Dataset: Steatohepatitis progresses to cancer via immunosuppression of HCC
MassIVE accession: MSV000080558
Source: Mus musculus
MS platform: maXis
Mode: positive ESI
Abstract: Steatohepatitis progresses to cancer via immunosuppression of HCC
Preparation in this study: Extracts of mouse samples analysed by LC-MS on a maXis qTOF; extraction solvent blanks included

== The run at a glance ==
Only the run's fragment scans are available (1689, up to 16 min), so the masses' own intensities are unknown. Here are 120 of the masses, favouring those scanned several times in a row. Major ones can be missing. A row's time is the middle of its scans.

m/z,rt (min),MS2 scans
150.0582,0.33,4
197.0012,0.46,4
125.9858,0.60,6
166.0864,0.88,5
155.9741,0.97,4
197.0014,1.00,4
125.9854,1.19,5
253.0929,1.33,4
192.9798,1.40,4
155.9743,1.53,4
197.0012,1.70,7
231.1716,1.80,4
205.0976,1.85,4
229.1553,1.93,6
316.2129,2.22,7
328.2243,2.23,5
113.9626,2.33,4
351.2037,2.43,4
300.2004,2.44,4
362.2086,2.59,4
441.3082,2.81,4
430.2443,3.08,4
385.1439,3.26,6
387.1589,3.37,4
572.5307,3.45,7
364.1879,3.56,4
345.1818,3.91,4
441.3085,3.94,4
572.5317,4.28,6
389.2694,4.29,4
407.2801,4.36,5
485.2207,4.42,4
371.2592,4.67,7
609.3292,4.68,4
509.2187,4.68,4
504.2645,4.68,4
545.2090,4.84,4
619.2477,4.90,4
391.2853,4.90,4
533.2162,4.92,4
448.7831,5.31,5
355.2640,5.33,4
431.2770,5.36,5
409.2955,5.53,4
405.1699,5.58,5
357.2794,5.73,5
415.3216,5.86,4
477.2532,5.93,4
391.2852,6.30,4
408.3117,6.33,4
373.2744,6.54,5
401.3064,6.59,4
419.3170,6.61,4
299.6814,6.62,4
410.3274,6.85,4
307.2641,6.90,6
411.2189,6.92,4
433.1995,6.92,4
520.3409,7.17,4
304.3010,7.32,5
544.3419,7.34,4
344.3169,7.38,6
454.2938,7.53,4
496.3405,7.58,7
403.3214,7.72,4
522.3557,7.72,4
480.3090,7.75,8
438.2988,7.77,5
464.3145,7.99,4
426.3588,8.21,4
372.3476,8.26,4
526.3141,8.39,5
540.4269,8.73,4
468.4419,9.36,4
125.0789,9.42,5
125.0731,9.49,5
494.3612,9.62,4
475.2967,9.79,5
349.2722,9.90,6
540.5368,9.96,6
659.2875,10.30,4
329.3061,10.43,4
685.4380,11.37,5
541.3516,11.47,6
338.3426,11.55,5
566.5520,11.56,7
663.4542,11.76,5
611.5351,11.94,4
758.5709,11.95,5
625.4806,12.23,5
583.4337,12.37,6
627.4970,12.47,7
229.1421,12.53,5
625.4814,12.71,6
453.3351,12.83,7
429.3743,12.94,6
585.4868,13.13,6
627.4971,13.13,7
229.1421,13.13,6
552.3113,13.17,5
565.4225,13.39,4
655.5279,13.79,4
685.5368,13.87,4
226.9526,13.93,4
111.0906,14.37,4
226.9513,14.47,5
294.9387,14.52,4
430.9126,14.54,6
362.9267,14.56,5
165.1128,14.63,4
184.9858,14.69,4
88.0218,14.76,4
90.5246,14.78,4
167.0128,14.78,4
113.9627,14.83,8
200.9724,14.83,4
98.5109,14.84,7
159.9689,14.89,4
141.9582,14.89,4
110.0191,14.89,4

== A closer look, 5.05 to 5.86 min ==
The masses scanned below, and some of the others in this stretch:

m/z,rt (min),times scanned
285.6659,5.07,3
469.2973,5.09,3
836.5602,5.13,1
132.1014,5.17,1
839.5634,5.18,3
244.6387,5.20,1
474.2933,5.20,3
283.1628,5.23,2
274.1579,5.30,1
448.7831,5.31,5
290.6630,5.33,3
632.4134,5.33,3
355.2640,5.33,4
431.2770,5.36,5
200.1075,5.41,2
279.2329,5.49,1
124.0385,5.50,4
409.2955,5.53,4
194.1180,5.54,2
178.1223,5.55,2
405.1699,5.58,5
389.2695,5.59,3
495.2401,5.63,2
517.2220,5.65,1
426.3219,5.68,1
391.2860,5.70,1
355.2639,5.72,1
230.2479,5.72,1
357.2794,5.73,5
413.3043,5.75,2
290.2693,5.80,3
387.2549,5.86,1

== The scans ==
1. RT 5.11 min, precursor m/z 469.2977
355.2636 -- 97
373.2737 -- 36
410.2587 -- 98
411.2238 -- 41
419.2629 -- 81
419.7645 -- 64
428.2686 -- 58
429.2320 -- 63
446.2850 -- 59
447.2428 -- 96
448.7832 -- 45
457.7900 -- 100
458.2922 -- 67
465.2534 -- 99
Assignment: Not annotated.

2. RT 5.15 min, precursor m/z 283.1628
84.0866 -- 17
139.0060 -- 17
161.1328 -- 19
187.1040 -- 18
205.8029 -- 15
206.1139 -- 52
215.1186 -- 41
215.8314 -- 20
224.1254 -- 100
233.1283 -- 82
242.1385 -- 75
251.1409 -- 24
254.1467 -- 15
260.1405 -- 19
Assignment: Ion formula probably C12H24N2NaO4+. A better scan would help confirm this.
Peaks: 224.1254 C10H19NNaO3+ loss of C2H5NO | 206.1139 C10H17NNaO2+ loss of C2H7NO2 | 187.1040 C6H16N2NaO3+ loss of C6H8O

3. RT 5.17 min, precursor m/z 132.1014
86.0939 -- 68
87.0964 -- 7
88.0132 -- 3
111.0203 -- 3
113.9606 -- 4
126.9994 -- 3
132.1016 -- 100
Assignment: The ion is C6H14NO2+. A better scan would help confirm this.

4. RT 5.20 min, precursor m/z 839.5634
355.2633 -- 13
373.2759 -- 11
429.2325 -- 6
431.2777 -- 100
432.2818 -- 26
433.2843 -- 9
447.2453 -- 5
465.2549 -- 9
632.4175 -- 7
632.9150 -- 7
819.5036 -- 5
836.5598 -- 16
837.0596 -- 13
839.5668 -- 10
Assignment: The ion is C48H80NaO10+. A better scan would help confirm this.
Peaks: 839.5668 C48H80NaO10+ (precursor) | 447.2453 C27H36NaO4+ | 373.2759 C24H37O3+

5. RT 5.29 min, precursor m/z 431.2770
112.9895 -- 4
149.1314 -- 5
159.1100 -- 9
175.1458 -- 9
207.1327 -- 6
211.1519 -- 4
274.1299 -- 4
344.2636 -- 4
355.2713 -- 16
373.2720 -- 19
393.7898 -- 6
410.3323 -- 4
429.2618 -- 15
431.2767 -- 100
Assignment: The ion is C24H40NaO5+. A better scan would help confirm this.

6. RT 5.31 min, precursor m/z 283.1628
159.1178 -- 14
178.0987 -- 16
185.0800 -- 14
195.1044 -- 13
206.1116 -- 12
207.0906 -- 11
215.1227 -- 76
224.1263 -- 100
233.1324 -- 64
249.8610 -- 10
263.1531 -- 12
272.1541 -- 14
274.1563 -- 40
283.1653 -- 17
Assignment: Ion formula probably C12H24N2NaO4+. A better scan would help confirm this. Some main peaks are unassigned, so the spectrum may be mixed.

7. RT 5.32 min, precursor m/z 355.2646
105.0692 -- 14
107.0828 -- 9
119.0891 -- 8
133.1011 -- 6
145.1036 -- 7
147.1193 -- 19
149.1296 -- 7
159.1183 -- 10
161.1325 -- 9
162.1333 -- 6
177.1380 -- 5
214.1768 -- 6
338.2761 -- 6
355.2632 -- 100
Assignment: Ion formula probably C24H35O2+.

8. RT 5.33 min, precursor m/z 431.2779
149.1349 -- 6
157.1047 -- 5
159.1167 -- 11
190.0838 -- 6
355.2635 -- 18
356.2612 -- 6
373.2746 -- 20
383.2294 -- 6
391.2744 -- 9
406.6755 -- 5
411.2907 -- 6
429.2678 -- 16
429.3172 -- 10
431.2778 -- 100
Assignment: The ion is C24H40NaO5+. A better scan would help confirm this.

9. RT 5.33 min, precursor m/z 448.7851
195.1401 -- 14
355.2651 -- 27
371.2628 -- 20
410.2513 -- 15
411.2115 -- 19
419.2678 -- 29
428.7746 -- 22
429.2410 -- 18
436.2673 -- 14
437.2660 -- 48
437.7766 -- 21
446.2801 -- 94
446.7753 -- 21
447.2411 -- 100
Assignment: Unassigned.

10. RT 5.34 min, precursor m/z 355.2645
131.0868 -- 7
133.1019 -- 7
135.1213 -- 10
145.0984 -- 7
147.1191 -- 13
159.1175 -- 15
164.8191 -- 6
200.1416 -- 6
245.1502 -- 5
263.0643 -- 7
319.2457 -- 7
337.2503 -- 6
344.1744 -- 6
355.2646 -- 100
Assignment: Ion formula probably C24H35O2+.

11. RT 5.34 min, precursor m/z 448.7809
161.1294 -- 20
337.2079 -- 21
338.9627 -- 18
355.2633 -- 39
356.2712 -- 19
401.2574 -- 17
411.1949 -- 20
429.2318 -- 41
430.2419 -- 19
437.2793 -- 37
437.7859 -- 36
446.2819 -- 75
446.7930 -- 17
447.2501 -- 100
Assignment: No annotation.

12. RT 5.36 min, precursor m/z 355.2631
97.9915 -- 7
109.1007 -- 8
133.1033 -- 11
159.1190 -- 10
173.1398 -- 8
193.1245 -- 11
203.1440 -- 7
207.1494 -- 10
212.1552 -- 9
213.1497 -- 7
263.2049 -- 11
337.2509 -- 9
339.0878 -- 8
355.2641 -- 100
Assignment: The ion is C24H35O2+. A better scan would help confirm this.

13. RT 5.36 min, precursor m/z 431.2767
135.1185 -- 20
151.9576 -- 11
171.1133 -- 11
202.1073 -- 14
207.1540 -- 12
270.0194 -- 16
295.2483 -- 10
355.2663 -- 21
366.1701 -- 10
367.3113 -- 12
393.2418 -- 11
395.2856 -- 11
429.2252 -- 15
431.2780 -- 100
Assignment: The ion is C24H40NaO5+. A better scan would help confirm this.

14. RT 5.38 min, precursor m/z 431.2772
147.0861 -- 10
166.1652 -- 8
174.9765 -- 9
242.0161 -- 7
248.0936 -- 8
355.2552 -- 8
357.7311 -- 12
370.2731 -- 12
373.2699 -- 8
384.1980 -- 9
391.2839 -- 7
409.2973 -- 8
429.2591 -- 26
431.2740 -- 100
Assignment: Ion formula probably C24H40NaO5+. A better scan would help confirm this.

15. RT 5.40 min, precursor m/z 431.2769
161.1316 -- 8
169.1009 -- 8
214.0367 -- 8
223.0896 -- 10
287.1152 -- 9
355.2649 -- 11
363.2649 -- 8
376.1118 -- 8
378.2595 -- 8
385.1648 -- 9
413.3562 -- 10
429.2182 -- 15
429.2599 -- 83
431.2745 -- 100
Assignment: The ion is C24H40NaO5+. A better scan would help confirm this.

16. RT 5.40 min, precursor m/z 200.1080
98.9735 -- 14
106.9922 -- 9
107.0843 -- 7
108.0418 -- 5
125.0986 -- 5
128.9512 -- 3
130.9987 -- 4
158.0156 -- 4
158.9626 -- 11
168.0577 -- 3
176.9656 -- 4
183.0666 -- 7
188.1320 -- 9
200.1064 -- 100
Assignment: Ion formula probably C13H14NO+. A better scan would help confirm this.

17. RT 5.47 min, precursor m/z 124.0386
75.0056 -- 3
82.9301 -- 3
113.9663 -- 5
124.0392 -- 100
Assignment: Ion formula probably C6H6NO2+.

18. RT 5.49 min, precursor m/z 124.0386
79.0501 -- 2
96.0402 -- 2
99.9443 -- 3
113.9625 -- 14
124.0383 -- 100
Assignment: The ion is C6H6NO2+. A better scan would help confirm this.

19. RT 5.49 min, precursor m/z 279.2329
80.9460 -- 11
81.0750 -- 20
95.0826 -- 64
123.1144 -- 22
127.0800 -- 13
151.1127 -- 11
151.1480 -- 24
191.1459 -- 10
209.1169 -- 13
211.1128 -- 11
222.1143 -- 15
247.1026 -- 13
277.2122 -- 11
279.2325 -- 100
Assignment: The ion is C18H31O2+. A better scan would help confirm this. Some main peaks are unassigned, so the spectrum may be mixed.

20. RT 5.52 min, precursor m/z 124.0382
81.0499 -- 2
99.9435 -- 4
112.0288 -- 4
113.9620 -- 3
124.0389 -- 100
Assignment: Ion formula probably C6H6NO2+. A better scan would help confirm this.

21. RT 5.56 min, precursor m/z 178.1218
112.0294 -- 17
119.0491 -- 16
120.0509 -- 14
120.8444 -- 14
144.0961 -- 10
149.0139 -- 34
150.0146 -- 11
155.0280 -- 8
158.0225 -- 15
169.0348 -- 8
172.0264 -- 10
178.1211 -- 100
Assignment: Ion formula probably C11H16NO+. A better scan would help confirm this.

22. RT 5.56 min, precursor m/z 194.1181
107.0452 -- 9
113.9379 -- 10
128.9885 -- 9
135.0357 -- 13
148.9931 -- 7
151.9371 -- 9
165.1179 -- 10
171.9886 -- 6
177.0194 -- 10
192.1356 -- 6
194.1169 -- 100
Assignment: Ion formula probably C11H16NO2+. A better scan would help confirm this.

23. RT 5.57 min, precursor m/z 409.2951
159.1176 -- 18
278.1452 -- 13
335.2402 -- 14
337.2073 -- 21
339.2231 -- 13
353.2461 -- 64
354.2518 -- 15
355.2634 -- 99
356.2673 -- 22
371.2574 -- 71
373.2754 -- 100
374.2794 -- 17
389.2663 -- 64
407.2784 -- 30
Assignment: Likely Muricholic acid, CC(CCC(=O)O)C1CCC2C3C(O)C(O)C4CC(O)CCC4(C)C3CCC12C or a close isomer (C24H40O5, [M+H]+).

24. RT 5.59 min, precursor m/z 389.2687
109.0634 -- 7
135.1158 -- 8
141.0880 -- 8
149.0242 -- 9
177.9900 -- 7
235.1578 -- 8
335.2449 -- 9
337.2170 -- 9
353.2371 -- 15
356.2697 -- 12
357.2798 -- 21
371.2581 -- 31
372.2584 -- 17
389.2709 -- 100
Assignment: Ion formula probably C24H37O4+.

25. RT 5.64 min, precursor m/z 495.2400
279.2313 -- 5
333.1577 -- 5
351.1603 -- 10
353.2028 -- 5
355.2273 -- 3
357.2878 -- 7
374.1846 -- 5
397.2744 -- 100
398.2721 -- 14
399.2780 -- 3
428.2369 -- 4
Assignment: Ion formula probably C24H40NaO7S+.
Peaks: 397.2744 C24H38NaO3+ loss of H2O4S

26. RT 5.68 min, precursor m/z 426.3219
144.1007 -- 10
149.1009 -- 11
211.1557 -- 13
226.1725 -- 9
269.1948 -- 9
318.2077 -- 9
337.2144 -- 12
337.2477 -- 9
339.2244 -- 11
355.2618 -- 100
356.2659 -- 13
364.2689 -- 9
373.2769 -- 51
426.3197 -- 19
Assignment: C24H44NO5+; most likely C24H40O5 as [M+NH4]+. No structure assigned. Class: Steroids and steroid derivatives.
Peaks: 426.3197 C24H44NO5+ (precursor) | 373.2769 C24H37O3+ loss of 2 H2O + NH3 | 355.2618 C24H35O2+
Structure candidates for C24H40O5 [M+NH4]+, most likely first: cholic acid, CC(CCC(=O)O)C1CCC2C3C(O)CC4CC(O)CCC4(C)C3CC(O)C12C: 0.30 | 1beta,3alpha,7alpha-Trihydroxy-5beta-cholan-24-oic Acid, CC(CCC(=O)O)C1CCC2C3C(O)CC4CC(O)CC(O)C4(C)C3CCC12C: 0.08 | 1,3,12-Trihydroxycholan-24-oic acid, CC(CCC(=O)O)C1CCC2C3CCC4CC(O)CC(O)C4(C)C3CC(O)C12C: 0.05 | CC(CCC(=O)O)C1CC(O)C2C3CCC4CC(O)CCC4(C)C3C(O)CC12C: 0.04 | avicholic acid, CC(CCC(=O)O)C1C(O)CC2C3C(O)CC4CC(O)CCC4(C)C3CCC21C: 0.04 | something else: 0.49

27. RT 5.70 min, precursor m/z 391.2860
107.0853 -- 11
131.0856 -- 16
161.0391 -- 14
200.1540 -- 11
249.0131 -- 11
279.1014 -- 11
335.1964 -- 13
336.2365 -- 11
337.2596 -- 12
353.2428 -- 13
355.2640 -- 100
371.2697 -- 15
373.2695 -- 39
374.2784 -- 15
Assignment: Ion formula probably C24H39O4+.
Peaks: 373.2695 C24H37O3+ loss of H2O | 355.2640 C24H35O2+ loss of 2 H2O | 131.0856 C10H11+ | 107.0853 C8H11+

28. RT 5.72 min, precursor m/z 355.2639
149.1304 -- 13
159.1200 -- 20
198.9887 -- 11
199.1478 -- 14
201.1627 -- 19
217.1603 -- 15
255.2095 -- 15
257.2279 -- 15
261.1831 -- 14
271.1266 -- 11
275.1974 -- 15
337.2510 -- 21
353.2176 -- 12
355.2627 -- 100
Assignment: Ion formula probably C24H35O2+.

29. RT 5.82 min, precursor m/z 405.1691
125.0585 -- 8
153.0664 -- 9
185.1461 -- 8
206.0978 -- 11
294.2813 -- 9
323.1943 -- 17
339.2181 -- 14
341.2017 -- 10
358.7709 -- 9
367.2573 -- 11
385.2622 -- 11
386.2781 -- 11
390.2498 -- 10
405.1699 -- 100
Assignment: No confident match or formula.

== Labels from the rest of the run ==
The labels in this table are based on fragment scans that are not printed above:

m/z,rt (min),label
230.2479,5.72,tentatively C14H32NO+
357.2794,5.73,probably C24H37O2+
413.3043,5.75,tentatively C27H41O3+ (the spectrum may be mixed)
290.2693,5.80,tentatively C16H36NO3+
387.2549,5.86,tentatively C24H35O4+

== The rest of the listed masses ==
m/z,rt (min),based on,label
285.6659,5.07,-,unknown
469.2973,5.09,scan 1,unknown
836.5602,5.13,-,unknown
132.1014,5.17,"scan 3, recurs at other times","probably C6H14NO2+ (perhaps background, or a peak's tail)"
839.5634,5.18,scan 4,probably C48H80NaO10+
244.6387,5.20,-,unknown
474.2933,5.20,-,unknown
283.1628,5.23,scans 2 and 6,tentatively C12H24N2NaO4+
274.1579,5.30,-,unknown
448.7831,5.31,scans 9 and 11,unknown
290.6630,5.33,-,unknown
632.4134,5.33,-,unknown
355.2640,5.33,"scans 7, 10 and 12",tentatively C24H35O2+
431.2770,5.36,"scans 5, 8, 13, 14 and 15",probably C24H40NaO5+
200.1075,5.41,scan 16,tentatively C13H14NO+
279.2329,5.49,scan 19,probably C18H31O2+ (the spectrum may be mixed)
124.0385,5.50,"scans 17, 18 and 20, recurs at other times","tentatively C6H6NO2+ (perhaps background, or a peak's tail)"
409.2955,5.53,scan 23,"likely Muricholic acid or an isomer, C24H40O5 [M+H]+"
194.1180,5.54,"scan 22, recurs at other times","tentatively C11H16NO2+ (perhaps background, or a peak's tail)"
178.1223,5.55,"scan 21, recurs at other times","tentatively C11H16NO+ (perhaps background, or a peak's tail)"
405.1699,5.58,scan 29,unknown
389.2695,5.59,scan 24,tentatively C24H37O4+
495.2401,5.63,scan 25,tentatively C24H40NaO7S+
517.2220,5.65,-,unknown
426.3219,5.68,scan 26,probably C24H40O5 [M+NH4]+
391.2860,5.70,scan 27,tentatively C24H39O4+
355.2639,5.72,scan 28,tentatively C24H35O2+